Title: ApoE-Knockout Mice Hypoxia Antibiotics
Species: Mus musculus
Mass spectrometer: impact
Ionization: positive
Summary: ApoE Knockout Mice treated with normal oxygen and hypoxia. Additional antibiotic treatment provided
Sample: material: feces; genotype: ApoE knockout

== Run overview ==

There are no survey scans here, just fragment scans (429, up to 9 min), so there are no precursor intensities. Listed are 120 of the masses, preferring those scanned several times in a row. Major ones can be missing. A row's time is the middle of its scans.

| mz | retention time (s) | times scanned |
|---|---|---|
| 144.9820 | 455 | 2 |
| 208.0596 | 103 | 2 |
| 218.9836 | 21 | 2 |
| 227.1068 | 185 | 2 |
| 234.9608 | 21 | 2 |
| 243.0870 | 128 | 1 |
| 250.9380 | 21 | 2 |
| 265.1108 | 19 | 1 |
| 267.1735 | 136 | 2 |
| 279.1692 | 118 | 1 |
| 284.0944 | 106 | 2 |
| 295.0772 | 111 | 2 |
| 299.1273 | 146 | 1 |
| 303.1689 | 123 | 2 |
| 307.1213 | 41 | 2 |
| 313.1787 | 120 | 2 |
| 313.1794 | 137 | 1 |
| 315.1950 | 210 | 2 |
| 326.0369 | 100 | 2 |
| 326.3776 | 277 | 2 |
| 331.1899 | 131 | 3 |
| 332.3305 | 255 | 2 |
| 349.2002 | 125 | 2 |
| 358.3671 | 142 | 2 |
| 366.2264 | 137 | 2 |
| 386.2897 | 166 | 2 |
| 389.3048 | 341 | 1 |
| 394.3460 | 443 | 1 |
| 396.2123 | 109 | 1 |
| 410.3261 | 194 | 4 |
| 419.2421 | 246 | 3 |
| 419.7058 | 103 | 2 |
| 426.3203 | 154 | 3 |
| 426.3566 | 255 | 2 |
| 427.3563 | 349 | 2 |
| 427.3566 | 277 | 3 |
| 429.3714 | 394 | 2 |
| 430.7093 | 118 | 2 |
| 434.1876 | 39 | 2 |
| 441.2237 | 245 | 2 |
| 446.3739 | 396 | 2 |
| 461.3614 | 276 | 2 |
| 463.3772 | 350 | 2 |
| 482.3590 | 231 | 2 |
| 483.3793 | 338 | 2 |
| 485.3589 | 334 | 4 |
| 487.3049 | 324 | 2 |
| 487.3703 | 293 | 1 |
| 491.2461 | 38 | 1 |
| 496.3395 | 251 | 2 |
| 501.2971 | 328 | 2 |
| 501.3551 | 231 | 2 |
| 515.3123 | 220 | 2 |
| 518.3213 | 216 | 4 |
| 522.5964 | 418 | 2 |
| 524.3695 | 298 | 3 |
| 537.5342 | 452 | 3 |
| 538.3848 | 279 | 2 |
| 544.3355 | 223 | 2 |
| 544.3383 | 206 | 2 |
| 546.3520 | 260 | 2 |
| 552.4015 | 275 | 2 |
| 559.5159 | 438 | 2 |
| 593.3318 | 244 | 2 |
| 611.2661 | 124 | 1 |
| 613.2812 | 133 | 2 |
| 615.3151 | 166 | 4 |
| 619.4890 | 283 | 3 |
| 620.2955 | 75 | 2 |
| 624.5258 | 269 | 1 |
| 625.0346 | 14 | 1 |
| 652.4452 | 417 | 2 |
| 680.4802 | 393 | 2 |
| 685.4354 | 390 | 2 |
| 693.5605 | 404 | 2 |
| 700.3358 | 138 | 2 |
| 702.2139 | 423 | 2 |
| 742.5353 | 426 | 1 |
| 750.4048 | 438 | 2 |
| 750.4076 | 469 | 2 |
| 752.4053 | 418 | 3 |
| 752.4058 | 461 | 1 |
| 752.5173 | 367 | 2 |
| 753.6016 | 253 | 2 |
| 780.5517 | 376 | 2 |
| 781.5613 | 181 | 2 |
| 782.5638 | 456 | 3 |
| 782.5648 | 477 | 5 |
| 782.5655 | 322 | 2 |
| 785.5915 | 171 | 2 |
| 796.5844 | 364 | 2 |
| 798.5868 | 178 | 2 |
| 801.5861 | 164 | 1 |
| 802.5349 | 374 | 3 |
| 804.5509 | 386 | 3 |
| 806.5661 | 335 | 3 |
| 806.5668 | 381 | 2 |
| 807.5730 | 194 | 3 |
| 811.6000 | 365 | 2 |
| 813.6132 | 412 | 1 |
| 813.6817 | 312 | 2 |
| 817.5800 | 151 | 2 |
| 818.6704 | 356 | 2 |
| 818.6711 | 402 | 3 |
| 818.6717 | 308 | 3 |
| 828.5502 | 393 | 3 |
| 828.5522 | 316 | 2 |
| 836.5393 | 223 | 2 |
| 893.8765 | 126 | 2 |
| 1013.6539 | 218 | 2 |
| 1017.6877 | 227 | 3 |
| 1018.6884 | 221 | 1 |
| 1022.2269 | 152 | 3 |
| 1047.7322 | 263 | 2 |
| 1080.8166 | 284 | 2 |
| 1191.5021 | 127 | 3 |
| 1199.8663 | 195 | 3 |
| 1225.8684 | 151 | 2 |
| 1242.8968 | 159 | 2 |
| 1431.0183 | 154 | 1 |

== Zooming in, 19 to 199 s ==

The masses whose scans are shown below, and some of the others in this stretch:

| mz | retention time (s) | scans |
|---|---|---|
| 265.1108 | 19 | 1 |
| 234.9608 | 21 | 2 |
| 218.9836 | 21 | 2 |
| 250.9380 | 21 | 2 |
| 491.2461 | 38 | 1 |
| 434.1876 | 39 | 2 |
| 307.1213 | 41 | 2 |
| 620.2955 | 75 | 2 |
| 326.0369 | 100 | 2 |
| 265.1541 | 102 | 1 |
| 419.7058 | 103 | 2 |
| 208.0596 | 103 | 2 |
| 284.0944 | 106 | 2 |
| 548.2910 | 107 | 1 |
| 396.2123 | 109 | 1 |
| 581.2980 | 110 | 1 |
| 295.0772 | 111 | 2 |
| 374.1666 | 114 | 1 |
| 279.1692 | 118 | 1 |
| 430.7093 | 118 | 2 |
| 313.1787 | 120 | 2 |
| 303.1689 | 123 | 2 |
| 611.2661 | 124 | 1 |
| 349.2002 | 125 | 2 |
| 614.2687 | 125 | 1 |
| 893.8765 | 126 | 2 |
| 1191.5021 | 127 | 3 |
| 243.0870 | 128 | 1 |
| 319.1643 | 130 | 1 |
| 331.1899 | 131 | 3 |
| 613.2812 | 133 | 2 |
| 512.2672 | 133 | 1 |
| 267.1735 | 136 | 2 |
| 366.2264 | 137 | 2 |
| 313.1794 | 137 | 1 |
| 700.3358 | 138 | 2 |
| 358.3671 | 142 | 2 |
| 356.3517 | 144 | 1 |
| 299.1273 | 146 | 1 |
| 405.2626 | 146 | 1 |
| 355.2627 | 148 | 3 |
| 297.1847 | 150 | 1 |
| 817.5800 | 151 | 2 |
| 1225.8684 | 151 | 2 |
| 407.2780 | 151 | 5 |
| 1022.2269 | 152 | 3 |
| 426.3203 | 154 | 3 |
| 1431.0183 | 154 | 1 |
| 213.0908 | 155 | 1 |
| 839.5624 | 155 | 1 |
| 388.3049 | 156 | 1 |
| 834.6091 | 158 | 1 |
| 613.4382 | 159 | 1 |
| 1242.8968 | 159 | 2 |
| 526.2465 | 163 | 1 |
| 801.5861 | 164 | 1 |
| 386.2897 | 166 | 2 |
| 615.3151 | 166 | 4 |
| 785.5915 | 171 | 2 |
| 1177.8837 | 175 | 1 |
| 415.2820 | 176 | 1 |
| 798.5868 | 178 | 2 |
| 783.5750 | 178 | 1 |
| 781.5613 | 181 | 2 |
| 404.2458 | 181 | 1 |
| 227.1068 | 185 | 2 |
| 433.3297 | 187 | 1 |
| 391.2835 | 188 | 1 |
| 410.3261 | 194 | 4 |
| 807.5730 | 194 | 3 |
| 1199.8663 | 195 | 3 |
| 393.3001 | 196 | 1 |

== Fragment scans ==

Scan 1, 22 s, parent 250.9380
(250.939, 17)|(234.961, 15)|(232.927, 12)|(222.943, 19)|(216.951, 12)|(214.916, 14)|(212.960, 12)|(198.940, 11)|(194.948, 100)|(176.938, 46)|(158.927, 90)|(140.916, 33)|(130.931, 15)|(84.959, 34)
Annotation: Likely inorganic or metal-containing ion.

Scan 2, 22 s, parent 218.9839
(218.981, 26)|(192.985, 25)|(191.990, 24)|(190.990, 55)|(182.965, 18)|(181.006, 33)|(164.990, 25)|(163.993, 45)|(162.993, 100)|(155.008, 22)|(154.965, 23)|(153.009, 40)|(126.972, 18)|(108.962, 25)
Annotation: Tentative composition C11H4ClO3+. Some main peaks are unassigned, so the spectrum may be mixed.

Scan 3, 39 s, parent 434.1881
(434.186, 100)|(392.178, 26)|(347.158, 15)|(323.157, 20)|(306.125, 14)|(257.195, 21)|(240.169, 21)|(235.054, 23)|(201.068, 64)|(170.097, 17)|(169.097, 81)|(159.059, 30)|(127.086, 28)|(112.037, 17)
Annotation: Tentative composition C17H32N5O4S2+.
Annotated peaks:
127.086: C6H11N2O+
159.059: C6H11N2OS+
169.097: C8H13N2O2+
240.169: C12H22N3O2+
306.125: C15H20N3O2S+
434.186: C17H32N5O4S2+ (precursor)

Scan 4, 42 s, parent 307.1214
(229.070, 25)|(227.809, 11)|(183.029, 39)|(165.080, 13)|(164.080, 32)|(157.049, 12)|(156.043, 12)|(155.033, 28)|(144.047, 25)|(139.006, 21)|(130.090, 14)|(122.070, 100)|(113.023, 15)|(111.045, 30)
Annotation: C14H19N4O2S+; most likely C14H18N4O2S as [M+H]+. No structure assigned. A better scan would help confirm this.
Annotated peaks:
122.070: C6H8N3+
139.006: C4H3N4S+
144.047: C6H10NOS+
156.043: C10H6NO+
157.049: C8H5N4+
164.080: C8H10N3O+
165.080: C4H13N4OS+
229.070: C11H9N4O2+
Structure candidates for C14H19N4O2S [M]+, most likely first:
CC(=O)OCCc1sc[n+](Cc2cnc(C)nc2N)c1C (7%)
CC(=O)Nc1ccc(C[n+]2csc(CCO)c2C)c(N)n1 (6%)
not listed (87%)

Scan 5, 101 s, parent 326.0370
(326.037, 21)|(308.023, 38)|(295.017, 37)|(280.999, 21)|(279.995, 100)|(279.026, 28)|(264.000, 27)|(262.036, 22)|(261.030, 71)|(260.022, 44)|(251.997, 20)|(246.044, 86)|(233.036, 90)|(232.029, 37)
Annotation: Likely Urothion, CSc1c(C(O)CO)sc2nc3nc(N)[nH]c(=O)c3nc12 (C11H11N5O3S2, [M+H]+).
Annotated peaks:
246.044: C10H8N5OS+ loss of CH4O2S
260.022: C10H6N5O2S+
261.030: C10H7N5O2S+•
264.000: C9H6N5OS2+ (piece *c1sc2nc3nc(N)[nH]c(=O)c3nc2c1SC)
279.995: C9H6N5O2S2+ loss of C2H6O
295.017: C10H9N5O2S2+•
326.037: C11H12N5O3S2+ (precursor)
Structure candidates for C11H11N5O3S2 [M+H]+, most likely first:
Urothion, CSc1c(C(O)CO)sc2nc3nc(N)[nH]c(=O)c3nc12 (76%)
not listed (24%)

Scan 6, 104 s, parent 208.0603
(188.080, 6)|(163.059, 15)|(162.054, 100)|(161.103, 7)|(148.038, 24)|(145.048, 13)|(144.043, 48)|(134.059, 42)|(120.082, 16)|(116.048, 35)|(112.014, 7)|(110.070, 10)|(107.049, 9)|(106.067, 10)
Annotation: Ion formula C10H10NO4+; adduct and structure open. A better scan would help confirm this.
Annotated peaks:
107.049: C7H7O+
116.048: C8H6N+ loss of C2H4O4
134.059: C8H8NO+ loss of C2H2O3
144.043: C9H6NO+ loss of CH2O2 + H2O
148.038: C8H6NO2+ loss of C2H4O2
162.054: C9H8NO2+ loss of CH2O2
Structure candidates for C10H9NO4 [M+H]+, most likely first:
JS-1, O=C(O)C1Cc2cc(O)c(O)cc2C=N1 (7%)
2-methyl-5,6-dioxo-1,3-dihydroindole-2-carboxylic acid, CC1(C(=O)O)CC2=CC(=O)C(=O)C=C2N1 (4%)
not listed (89%)

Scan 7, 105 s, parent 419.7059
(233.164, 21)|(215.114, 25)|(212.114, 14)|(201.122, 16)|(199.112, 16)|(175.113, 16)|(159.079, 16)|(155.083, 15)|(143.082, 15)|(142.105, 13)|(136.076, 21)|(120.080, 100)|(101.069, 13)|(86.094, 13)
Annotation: By mass alone: 120.080 C8H10N+. Often a marker: 120.080 (phenylalanine immonium); isomers are possible.

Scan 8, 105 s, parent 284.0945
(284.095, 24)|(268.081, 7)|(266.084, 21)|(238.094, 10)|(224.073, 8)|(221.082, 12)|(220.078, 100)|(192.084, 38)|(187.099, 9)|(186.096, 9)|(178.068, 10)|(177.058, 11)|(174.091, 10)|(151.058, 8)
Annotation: C13H18NO4S+; most likely C13H17NO4S as [M+H]+. No structure assigned.
Annotated peaks:
151.058: C9H11S+
174.091: C11H12NO+
178.068: C10H12NS+
192.084: C11H14NS+ loss of C2H4O4
220.078: C12H14NOS+ loss of CH2O2 + H2O
224.073: C11H14NO2S+ loss of C2H4O2
266.084: C13H16NO3S+ loss of H2O
284.095: C13H18NO4S+ (precursor)

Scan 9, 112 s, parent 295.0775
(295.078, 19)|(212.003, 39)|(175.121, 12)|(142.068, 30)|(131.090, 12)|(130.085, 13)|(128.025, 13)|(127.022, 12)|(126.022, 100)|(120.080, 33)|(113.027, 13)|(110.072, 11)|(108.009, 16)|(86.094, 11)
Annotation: C10H19N2O4S2+; most likely C10H18N2O4S2 as [M+H]+. No structure assigned. A better scan would help confirm this.
Annotated peaks:
120.080: C8H10N+
126.022: C2H8NO3S+
130.085: C6H12NO2+
142.068: C7H12NS+
212.003: C5H10NO4S2+ loss of C5H9N
295.078: C10H19N2O4S2+ (precursor)
Structure candidates for C10H18N2O4S2 [M+H]+, most likely first:
CCC(C)C1=NC(C(=O)NCCS(=O)(=O)O)CS1 (34%)
not listed (66%)

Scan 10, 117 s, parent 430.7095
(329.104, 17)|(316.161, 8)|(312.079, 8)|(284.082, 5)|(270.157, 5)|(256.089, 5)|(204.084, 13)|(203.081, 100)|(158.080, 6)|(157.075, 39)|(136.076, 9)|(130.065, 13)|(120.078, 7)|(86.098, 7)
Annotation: By mass alone: 157.075 C10H9N2+, 136.076 C8H10NO+, 130.065 C9H8N+.

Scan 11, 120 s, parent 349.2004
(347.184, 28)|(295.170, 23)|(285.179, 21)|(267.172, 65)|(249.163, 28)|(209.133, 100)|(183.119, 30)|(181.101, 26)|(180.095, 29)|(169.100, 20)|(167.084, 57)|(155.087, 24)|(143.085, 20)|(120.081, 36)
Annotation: By mass alone: 169.100 C13H13+, 143.085 C11H11+, 120.081 C8H10N+. Often a marker: 120.081 (phenylalanine immonium); isomers are possible.

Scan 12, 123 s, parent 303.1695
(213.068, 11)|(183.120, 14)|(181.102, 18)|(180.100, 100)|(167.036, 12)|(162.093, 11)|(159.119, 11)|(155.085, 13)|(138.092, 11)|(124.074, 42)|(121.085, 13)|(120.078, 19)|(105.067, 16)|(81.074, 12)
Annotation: C17H23N2O3+; most likely C17H22N2O3 as [M+H]+. No structure assigned.
Annotated peaks:
121.085: C5H13O3+
124.074: C7H10NO+
155.085: C12H11+
180.100: C10H14NO2+

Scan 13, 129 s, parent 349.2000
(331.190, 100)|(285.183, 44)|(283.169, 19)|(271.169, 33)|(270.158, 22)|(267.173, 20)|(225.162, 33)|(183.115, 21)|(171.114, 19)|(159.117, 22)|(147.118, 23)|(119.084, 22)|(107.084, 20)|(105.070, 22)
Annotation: Ion formula C20H29O5+; adduct and structure open.
Annotated peaks:
105.070: C8H9+
119.084: C9H11+
159.117: C12H15+
225.162: C17H21+
267.173: C19H23O+
283.169: C19H23O2+
285.183: C19H25O2+ loss of CH2O2 + H2O
331.190: C20H27O4+ loss of H2O

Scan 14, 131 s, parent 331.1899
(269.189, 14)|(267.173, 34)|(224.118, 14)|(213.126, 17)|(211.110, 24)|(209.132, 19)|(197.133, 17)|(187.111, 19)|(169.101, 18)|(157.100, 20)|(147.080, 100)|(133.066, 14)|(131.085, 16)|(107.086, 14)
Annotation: C20H27O4+; most likely C20H26O4 as [M+H]+. No structure assigned.
Annotated peaks:
107.086: C8H11+
131.085: C10H11+
147.080: C10H11O+
157.100: C12H13+
169.101: C13H13+
187.111: C13H15O+
209.132: C16H17+
213.126: C15H17O+
224.118: C16H16O+•
267.173: C19H23O+ loss of CH2O2 + H2O
269.189: C19H25O+ loss of CH2O3

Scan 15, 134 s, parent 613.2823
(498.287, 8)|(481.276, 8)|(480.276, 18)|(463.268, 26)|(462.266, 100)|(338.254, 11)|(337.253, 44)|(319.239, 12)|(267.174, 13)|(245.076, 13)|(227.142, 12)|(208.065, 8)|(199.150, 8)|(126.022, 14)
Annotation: [M+NH4]+ of C26H45NO10S2; a weak lead is 3-Sulfocholyltaurine, CC(CCC(=O)NCCS(=O)(=O)O)C1CCC2C3C(O)CC4CC(OS(=O)(=O)O)CCC4(C)C3CC(O)C12C or something close to it.
Annotated peaks:
126.022: C2H8NO3S+
199.150: C12H23S+
227.142: C16H19O+
319.239: C16H35N2O2S+
337.253: C21H37OS+
462.266: C22H40NO9+
481.276: C22H45N2O5S2+
Structure candidates for C26H45NO10S2 [M+NH4]+, most likely first:
3-Sulfocholyltaurine, CC(CCC(=O)NCCS(=O)(=O)O)C1CCC2C3C(O)CC4CC(OS(=O)(=O)O)CCC4(C)C3CC(O)C12C (27%)
CC(CCC(=O)NCCS(=O)(=O)O)C1CCC2C3C(OS(=O)(=O)O)CC4CC(O)CCC4(C)C3CC(O)C12C (14%)
CC(CCC(=O)NCCS(=O)(=O)O)C1CCC2C3C(O)CC4CC(O)CCC4(C)C3CC(OS(=O)(=O)O)C12C (in silico) (3%)
not listed (56%)

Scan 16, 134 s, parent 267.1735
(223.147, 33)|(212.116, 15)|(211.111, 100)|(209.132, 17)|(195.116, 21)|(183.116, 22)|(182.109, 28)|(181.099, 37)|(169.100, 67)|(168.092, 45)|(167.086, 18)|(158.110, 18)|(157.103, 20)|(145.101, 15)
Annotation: Tentative composition C19H23O+.
Annotated peaks:
145.101: C11H13+
168.092: C13H12+•
169.100: C13H13+ loss of C6H10O
182.109: C14H14+•
183.116: C14H15+ loss of C5H8O
195.116: C15H15+ loss of C4H8O
209.132: C16H17+ loss of C3H6O
211.111: C15H15O+ loss of C4H8
223.147: C17H19+ loss of C2H4O
Structure candidates, most likely first:
Methyltrienolone, CC1(O)CCC2C3CCC4=CC(=O)CCC4=C3C=CC21C as [M+H-H2O]+ (28%)
Cc1ccc2c(c1)CC=C1C2CCC2(C)C(=O)CCC12 as [M+H]+ (8%)
Cc1ccc2c(c1)CCC1C2=CCC2(C)C(=O)CCC12 as [M+H]+ (5%)
not listed (59%)

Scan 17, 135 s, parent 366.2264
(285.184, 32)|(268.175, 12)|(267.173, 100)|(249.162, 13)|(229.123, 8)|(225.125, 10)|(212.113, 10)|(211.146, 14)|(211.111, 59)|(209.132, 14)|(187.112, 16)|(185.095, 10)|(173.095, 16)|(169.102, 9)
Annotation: Tentative composition C20H32NO5+. A better scan would help confirm this.
Annotated peaks:
173.095: C12H13O+
185.095: C13H13O+
249.162: C19H21+
267.173: C19H23O+
285.184: C19H25O2+

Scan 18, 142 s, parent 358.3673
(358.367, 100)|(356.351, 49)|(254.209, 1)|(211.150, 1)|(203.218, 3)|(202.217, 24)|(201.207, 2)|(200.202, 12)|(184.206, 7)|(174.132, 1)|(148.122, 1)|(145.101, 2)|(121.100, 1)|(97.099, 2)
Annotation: C22H48NO2+; most likely C22H48NO2 as [M]+. No structure assigned.

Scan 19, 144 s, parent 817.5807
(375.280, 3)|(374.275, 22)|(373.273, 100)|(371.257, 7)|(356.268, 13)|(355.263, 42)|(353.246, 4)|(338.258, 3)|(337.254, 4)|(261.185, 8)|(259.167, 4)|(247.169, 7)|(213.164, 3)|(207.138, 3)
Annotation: Ion formula C48H81O10+; adduct and structure open. A better scan would help confirm this.
Annotated peaks:
353.246: C24H33O2+
355.263: C24H35O2+
371.257: C24H35O3+
373.273: C24H37O3+

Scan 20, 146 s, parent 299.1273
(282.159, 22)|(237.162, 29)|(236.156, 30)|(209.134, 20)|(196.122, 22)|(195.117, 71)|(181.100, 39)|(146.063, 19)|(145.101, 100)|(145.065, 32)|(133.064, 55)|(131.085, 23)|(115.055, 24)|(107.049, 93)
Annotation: Ion formula C18H19O4+; adduct and structure open.
Annotated peaks:
107.049: C7H7O+
115.055: C9H7+
131.085: C10H11+
133.064: C9H9O+
145.065: C10H9O+
145.101: C11H13+
181.100: C14H13+
Structure candidates for C18H18O4 [M+H]+, most likely first:
Enterolactone, O=C1OCC(Cc2cccc(O)c2)C1Cc1cccc(O)c1 (23%)
3,4-bis[(4-hydroxyphenyl)methyl]oxolan-2-one, O=C1OCC(Cc2ccc(O)cc2)C1Cc1ccc(O)cc1 (6%)
not listed (71%)

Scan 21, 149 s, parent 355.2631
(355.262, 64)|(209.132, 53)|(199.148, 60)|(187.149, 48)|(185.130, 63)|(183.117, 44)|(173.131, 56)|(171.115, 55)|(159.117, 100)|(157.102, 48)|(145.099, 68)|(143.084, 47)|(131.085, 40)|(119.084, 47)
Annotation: Ion formula C24H35O2+; adduct and structure open. May be an in-source fragment.

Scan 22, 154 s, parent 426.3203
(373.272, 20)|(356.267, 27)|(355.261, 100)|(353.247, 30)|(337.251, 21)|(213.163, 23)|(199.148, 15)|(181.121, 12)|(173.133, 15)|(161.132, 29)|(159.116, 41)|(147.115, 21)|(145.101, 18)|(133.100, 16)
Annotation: Likely Muricholic acid, CC(CCC(=O)O)C1CCC2C3C(O)C(O)C4CC(O)CCC4(C)C3CCC12C (C24H40O5, [M+NH4]+).
Annotated peaks:
133.100: C10H13+
145.101: C11H13+
159.116: C12H15+
161.132: C12H17+
173.133: C13H17+
181.121: C11H17O2+
199.148: C15H19+
213.163: C16H21+
337.251: C24H33O+
355.261: C24H35O2+
373.272: C24H37O3+ loss of 2 H2O + NH3
Structure candidates for C24H40O5 [M+NH4]+, most likely first:
Muricholic acid, CC(CCC(=O)O)C1CCC2C3C(O)C(O)C4CC(O)CCC4(C)C3CCC12C (71%)
CC(CCC(=O)O)C1CCC2C3C(O)CC4CC(O)CCC4(C)C3C(O)CC12C (5%)
not listed (24%)

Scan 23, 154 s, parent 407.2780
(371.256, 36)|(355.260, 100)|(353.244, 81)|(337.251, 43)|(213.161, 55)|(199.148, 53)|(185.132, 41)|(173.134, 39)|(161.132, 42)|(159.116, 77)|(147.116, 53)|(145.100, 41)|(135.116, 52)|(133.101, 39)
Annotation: Ion formula C24H39O5+; adduct and structure open.

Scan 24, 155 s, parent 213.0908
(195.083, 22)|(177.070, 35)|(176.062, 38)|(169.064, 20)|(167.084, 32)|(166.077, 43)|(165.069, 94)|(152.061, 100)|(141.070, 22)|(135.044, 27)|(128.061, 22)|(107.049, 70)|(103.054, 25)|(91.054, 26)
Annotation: Ion formula C14H13O2+; adduct and structure open.
Annotated peaks:
91.054: C7H7+
103.054: C8H7+
107.049: C7H7O+
128.061: C10H8+•
135.044: C8H7O2+ loss of C6H6
141.070: C11H9+ loss of C3H4O2
152.061: C12H8+•
165.069: C13H9+ loss of CH4O2
166.077: C13H10+•
167.084: C13H11+ loss of CH2O2
169.064: C12H9O+ loss of C2H4O
176.062: C14H8+•
177.070: C14H9+ loss of 2 H2O

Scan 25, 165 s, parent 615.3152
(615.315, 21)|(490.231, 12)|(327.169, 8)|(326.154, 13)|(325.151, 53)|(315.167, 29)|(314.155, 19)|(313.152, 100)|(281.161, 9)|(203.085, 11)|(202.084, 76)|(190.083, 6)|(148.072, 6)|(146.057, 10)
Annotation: Tentatively Urobilinogen, CCC1=C(C)C(Cc2[nH]c(Cc3[nH]c(CC4NC(=O)C(C)=C4CC)c(C)c3CCC(=O)O)c(CCC(=O)O)c2C)NC1=O (C33H44N4O6, [M+Na]+).
Annotated peaks:
146.057: C7H9NNaO+
190.083: C9H13NNaO2+
202.084: C10H13NNaO2+
281.161: C16H22N2NaO+
313.152: C16H22N2NaO3+
315.167: C16H24N2NaO3+
325.151: C17H22N2NaO3+
327.169: C19H23N2O3+
Structure candidates for C33H44N4O6 [M+Na]+, most likely first:
Urobilinogen, CCC1=C(C)C(Cc2[nH]c(Cc3[nH]c(CC4NC(=O)C(C)=C4CC)c(C)c3CCC(=O)O)c(CCC(=O)O)c2C)NC1=O (56%)
CCC1=C(C)C(Cc2[nH]c(Cc3[nH]c(CC4NC(=O)C(CC)=C4C)c(C)c3CCC(=O)O)c(CCC(=O)O)c2C)NC1=O (16%)
not listed (28%)

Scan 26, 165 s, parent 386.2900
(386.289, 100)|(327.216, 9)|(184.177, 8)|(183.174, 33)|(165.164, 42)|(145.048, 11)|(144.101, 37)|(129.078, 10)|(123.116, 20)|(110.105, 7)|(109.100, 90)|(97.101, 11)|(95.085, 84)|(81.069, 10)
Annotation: C21H40NO5+; most likely C21H39NO5 as [M+H]+. No structure assigned.
Annotated peaks:
81.069: C6H9+
95.085: C7H11+
97.101: C7H13+
109.100: C8H13+
123.116: C9H15+
144.101: C7H14NO2+
145.048: C6H9O4+
183.174: C12H23O+
327.216: C18H31O5+ loss of C3H9N
386.289: C21H40NO5+ (precursor)

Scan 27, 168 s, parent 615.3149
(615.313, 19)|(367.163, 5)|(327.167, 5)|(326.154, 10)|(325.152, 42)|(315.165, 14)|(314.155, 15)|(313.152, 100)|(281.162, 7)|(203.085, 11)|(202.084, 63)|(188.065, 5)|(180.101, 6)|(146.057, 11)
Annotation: Tentatively Urobilinogen, CCC1=C(C)C(Cc2[nH]c(Cc3[nH]c(CC4NC(=O)C(C)=C4CC)c(C)c3CCC(=O)O)c(CCC(=O)O)c2C)NC1=O (C33H44N4O6, [M+Na]+).
Annotated peaks:
146.057: C7H9NNaO+
180.101: C10H14NO2+
188.065: C6H10N3O4+
281.162: C16H22N2NaO+
313.152: C16H22N2NaO3+
315.165: C13H23N4O5+
325.152: C17H22N2NaO3+
327.167: C17H24N2NaO3+
615.313: C33H44N4NaO6+ (precursor)
Structure candidates for C33H44N4O6 [M+Na]+, most likely first:
Urobilinogen, CCC1=C(C)C(Cc2[nH]c(Cc3[nH]c(CC4NC(=O)C(C)=C4CC)c(C)c3CCC(=O)O)c(CCC(=O)O)c2C)NC1=O (56%)
CCC1=C(C)C(Cc2[nH]c(Cc3[nH]c(CC4NC(=O)C(CC)=C4C)c(C)c3CCC(=O)O)c(CCC(=O)O)c2C)NC1=O (16%)
not listed (28%)

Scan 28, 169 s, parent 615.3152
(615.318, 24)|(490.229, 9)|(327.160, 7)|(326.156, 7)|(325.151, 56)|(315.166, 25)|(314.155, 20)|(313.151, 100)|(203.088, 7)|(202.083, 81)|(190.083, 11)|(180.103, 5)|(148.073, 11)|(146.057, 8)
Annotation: Tentatively Urobilinogen, CCC1=C(C)C(Cc2[nH]c(Cc3[nH]c(CC4NC(=O)C(C)=C4CC)c(C)c3CCC(=O)O)c(CCC(=O)O)c2C)NC1=O (C33H44N4O6, [M+Na]+).
Annotated peaks:
146.057: C7H9NNaO+
148.073: C7H11NNaO+
190.083: C9H13NNaO2+
202.083: C10H13NNaO2+
313.151: C16H22N2NaO3+
325.151: C17H22N2NaO3+
490.229: C26H33N3NaO5+
615.318: C33H44N4NaO6+ (precursor)
Structure candidates for C33H44N4O6 [M+Na]+, most likely first:
Urobilinogen, CCC1=C(C)C(Cc2[nH]c(Cc3[nH]c(CC4NC(=O)C(C)=C4CC)c(C)c3CCC(=O)O)c(CCC(=O)O)c2C)NC1=O (55%)
CCC1=C(C)C(Cc2[nH]c(Cc3[nH]c(CC4NC(=O)C(CC)=C4C)c(C)c3CCC(=O)O)c(CCC(=O)O)c2C)NC1=O (16%)
not listed (29%)

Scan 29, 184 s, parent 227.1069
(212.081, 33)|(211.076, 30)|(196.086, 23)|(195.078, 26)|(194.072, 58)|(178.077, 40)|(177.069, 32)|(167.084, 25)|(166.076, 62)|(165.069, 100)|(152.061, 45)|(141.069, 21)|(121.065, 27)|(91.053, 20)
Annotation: Tentatively Pinosylvin methyl ether, COc1cc(O)cc(C=Cc2ccccc2)c1 (C15H14O2, [M+H]+). Likely class: Stilbenes.
Annotated peaks:
91.053: C7H7+
121.065: C8H9O+
141.069: C11H9+ loss of C4H6O2
152.061: C12H8+•
165.069: C13H9+ loss of C2H6O2
166.076: C13H10+•
167.084: C13H11+ loss of C2H4O2
177.069: C14H9+
178.077: C14H10+•
194.072: C14H10O+•
196.086: C14H12O+•
212.081: C14H12O2+•
Structure candidates for C15H14O2 [M+H]+, most likely first:
Pinosylvin methyl ether, COc1cc(O)cc(C=Cc2ccccc2)c1 (62%)
5-methoxy-2-[(E)-2-phenylethenyl]phenol, COc1ccc(C=Cc2ccccc2)c(O)c1 (6%)
not listed (32%)

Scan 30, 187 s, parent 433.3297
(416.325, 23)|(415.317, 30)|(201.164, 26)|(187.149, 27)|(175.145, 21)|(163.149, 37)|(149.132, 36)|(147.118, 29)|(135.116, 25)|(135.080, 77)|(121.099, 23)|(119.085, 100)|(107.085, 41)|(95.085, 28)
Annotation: Ion formula C27H45O4+; adduct and structure open. Likely class: Steroids and steroid derivatives.
Annotated peaks:
95.085: C7H11+
107.085: C8H11+
119.085: C9H11+
135.080: C9H11O+
135.116: C10H15+
149.132: C11H17+
416.325: C27H44O3+•

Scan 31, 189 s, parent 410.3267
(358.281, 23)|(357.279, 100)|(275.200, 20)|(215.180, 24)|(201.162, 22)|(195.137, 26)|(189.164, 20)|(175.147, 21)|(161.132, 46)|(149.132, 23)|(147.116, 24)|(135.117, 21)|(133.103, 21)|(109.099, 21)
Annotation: Ion formula C24H44NO4+; adduct and structure open.
Annotated peaks:
135.117: C10H15+
147.116: C11H15+
149.132: C11H17+
161.132: C12H17+
175.147: C13H19+
189.164: C14H21+
195.137: C12H19O2+
201.162: C15H21+
357.279: C24H37O2+ loss of 2 H2O + NH3
Structure candidates for C24H40O4 [M+NH4]+, most likely first:
Hyodeoxycholic acid, CC(CCC(=O)O)C1CCC2C3CC(O)C4CC(O)CCC4(C)C3CCC12C (28%)
Deoxycholic acid, CC(CCC(=O)O)C1CCC2C3CCC4CC(O)CCC4(C)C3CC(O)C12C (4%)
not listed (68%)

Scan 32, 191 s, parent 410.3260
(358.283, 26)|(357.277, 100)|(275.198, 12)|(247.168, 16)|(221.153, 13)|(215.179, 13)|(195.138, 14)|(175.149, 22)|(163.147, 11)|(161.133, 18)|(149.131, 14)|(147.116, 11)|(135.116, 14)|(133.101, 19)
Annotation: C24H44NO4+; most likely C24H40O4 as [M+NH4]+. No structure assigned. Likely class: Steroids and steroid derivatives.
Annotated peaks:
133.101: C10H13+
135.116: C10H15+
147.116: C11H15+
149.131: C11H17+
163.147: C12H19+
195.138: C12H19O2+
215.179: C16H23+
221.153: C14H21O2+
357.277: C24H37O2+ loss of 2 H2O + NH3
Structure candidates for C24H40O4 [M+NH4]+, most likely first:
Hyodeoxycholic acid, CC(CCC(=O)O)C1CCC2C3CC(O)C4CC(O)CCC4(C)C3CCC12C (28%)
Deoxycholic acid, CC(CCC(=O)O)C1CCC2C3CCC4CC(O)CCC4(C)C3CC(O)C12C (6%)
3beta,4beta-Dihydroxy-5beta-cholan-24-oic acid, CC(CCC(=O)O)C1CCC2C3CCC4C(O)C(O)CCC4(C)C3CCC12C (3%)
not listed (63%)

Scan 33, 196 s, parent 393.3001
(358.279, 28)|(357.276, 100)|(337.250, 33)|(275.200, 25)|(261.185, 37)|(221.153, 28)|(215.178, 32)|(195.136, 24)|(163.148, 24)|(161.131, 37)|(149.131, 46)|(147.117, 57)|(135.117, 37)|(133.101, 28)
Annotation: Elutes with scan 32, and together they fit one molecule, C24H40O4, as [M+NH4]+ there and [M+H]+ here. [M+H]+ of C24H40O4; a weak lead is Deoxycholic acid, CC(CCC(=O)O)C1CCC2C3CCC4CC(O)CCC4(C)C3CC(O)C12C or something close to it.
Annotated peaks:
133.101: C10H13+
147.117: C11H15+
149.131: C11H17+
161.131: C12H17+
163.148: C12H19+
215.178: C16H23+
221.153: C14H21O2+
275.200: C18H27O2+
357.276: C24H37O2+ loss of 2 H2O
Structure candidates for C24H40O4 [M+H]+, most likely first:
Deoxycholic acid, CC(CCC(=O)O)C1CCC2C3CCC4CC(O)CCC4(C)C3CC(O)C12C (37%)
Hyodeoxycholic acid, CC(CCC(=O)O)C1CCC2C3CC(O)C4CC(O)CCC4(C)C3CCC12C (11%)
ChenoDeoxyCholic acid, CC(CCC(=O)O)C1CCC2C3C(O)CC4CC(O)CCC4(C)C3CCC12C (11%)
CC(CCC(=O)O)C1CCC2C3CCC4CC(O)CCC4(C)C3C(O)CC12C (4%)
not listed (37%)

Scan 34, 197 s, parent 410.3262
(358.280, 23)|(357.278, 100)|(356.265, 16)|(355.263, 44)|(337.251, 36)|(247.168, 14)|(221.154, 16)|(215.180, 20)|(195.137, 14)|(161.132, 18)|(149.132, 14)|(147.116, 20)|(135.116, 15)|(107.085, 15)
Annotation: Elutes with scan 33, and the two masses fit one molecule, C24H40O4, as [M+H]+ there and [M+NH4]+ here. [M+NH4]+ of C24H40O4; probably Deoxycholic acid, CC(CCC(=O)O)C1CCC2C3CCC4CC(O)CCC4(C)C3CC(O)C12C or a near isomer. Likely class: Steroids and steroid derivatives.
Annotated peaks:
107.085: C8H11+
135.116: C10H15+
147.116: C11H15+
149.132: C11H17+
161.132: C12H17+
195.137: C12H19O2+
357.278: C24H37O2+ loss of 2 H2O + NH3
Structure candidates for C24H40O4 [M+NH4]+, most likely first:
Deoxycholic acid, CC(CCC(=O)O)C1CCC2C3CCC4CC(O)CCC4(C)C3CC(O)C12C (15%)
Hyodeoxycholic acid, CC(CCC(=O)O)C1CCC2C3CC(O)C4CC(O)CCC4(C)C3CCC12C (11%)
ChenoDeoxyCholic acid, CC(CCC(=O)O)C1CCC2C3C(O)CC4CC(O)CCC4(C)C3CCC12C (7%)
CC1CCC2(C)C(C1)CC(O)C1C3CCC(C(C)CCC(=O)O)C3C(O)CC12 (6%)
CC(CCC(=O)O)C1CCC2C3CCC4CC(O)CCC4(C)C3C(O)CC12C (4%)
not listed (57%)

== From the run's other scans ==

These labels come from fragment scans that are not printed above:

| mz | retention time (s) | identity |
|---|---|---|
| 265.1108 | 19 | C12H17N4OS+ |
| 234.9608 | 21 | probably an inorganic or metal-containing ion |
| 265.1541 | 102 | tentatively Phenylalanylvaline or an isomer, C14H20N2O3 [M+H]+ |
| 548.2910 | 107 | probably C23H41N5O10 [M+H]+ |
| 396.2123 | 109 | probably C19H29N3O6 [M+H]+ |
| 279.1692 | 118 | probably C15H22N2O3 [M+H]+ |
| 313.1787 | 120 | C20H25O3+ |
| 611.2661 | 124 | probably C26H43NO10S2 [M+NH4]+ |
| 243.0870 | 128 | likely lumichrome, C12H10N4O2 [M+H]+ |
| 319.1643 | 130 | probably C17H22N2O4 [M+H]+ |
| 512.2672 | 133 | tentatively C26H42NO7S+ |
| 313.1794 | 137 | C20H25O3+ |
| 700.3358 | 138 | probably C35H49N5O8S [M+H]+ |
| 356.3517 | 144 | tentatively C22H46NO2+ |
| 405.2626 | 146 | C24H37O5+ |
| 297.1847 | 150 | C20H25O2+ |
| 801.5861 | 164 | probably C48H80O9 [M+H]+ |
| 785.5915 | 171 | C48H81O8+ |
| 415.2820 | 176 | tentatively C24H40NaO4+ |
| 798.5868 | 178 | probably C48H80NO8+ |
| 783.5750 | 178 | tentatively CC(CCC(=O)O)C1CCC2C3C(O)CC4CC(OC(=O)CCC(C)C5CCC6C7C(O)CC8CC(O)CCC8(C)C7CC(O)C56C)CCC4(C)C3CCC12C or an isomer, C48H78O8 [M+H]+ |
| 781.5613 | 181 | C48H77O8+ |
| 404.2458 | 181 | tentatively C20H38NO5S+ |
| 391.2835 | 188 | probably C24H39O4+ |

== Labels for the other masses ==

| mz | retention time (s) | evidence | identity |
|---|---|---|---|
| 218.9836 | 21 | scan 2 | tentatively C11H4ClO3+ (the spectrum may be mixed) |
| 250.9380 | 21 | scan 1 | probably an inorganic or metal-containing ion |
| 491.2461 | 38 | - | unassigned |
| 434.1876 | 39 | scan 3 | tentatively C17H32N5O4S2+ |
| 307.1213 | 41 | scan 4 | probably C14H18N4O2S [M+H]+ |
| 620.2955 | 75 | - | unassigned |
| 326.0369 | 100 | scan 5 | likely Urothion, C11H11N5O3S2 [M+H]+ |
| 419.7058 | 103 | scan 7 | unassigned |
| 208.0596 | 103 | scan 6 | probably C10H10NO4+ |
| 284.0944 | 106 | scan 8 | probably C13H17NO4S [M+H]+ |
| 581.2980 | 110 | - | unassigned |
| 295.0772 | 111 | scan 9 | probably C10H18N2O4S2 [M+H]+ |
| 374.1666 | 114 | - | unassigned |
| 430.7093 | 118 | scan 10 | unassigned |
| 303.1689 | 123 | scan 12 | probably C17H22N2O3 [M+H]+ |
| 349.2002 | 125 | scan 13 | C20H29O5+ |
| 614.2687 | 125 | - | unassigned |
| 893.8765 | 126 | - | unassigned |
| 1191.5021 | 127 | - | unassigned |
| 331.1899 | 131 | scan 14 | probably C20H26O4 [M+H]+ |
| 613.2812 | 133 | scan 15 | tentatively 3-Sulfocholyltaurine or an isomer, C26H45NO10S2 [M+NH4]+ |
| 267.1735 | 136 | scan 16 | tentatively C19H23O+ |
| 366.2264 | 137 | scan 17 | tentatively C20H32NO5+ |
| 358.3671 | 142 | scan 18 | probably C22H48NO2 [M]+ |
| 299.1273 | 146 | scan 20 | C18H19O4+ |
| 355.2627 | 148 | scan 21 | probably C24H35O2+ |
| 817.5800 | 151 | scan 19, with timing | probably [2M+H]+ of the molecule that gives 426.3203 (likely Muricholic acid) |
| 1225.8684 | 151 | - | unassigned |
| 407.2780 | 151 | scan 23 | probably C24H39O5+ |
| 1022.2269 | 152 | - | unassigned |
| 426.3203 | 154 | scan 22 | likely Muricholic acid, C24H40O5 [M+NH4]+ |
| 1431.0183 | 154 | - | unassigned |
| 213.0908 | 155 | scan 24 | C14H13O2+ |
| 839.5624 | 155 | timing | probably [2M+Na]+ of the molecule that gives 426.3203 (likely Muricholic acid) |
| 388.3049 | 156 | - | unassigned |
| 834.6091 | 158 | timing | probably [2M+NH4]+ of the molecule that gives 426.3203 (likely Muricholic acid) |
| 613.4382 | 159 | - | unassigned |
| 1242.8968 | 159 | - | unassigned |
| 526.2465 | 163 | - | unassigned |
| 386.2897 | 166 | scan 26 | probably C21H39NO5 [M+H]+ |
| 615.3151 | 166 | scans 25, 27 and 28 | tentatively Urobilinogen, C33H44N4O6 [M+Na]+ |
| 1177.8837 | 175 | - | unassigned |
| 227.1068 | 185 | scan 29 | tentatively Pinosylvin methyl ether, C15H14O2 [M+H]+ |
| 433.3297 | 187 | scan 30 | C27H45O4+ |
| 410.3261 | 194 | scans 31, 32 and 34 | likely Deoxycholic acid or an isomer, C24H40O4 [M+NH4]+ |
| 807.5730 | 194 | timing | probably [2M+Na]+ of the molecule that gives 410.3261 (likely Deoxycholic acid or an isomer) |
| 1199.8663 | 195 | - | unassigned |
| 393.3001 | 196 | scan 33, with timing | probably [M+H]+ of the molecule that gives 410.3261 (likely Deoxycholic acid or an isomer) |

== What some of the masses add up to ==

- At 154 s, 4 masses probably come from one molecule, likely Muricholic acid (C24H40O5): 426.3203 [M+NH4]+, 817.5800 [2M+H]+, 839.5624 [2M+Na]+ and 834.6091 [2M+NH4]+.
- At 194 s, 3 masses probably come from one molecule, likely Deoxycholic acid or an isomer (C24H40O4): 410.3261 [M+NH4]+, 393.3001 [M+H]+ and 807.5730 [2M+Na]+.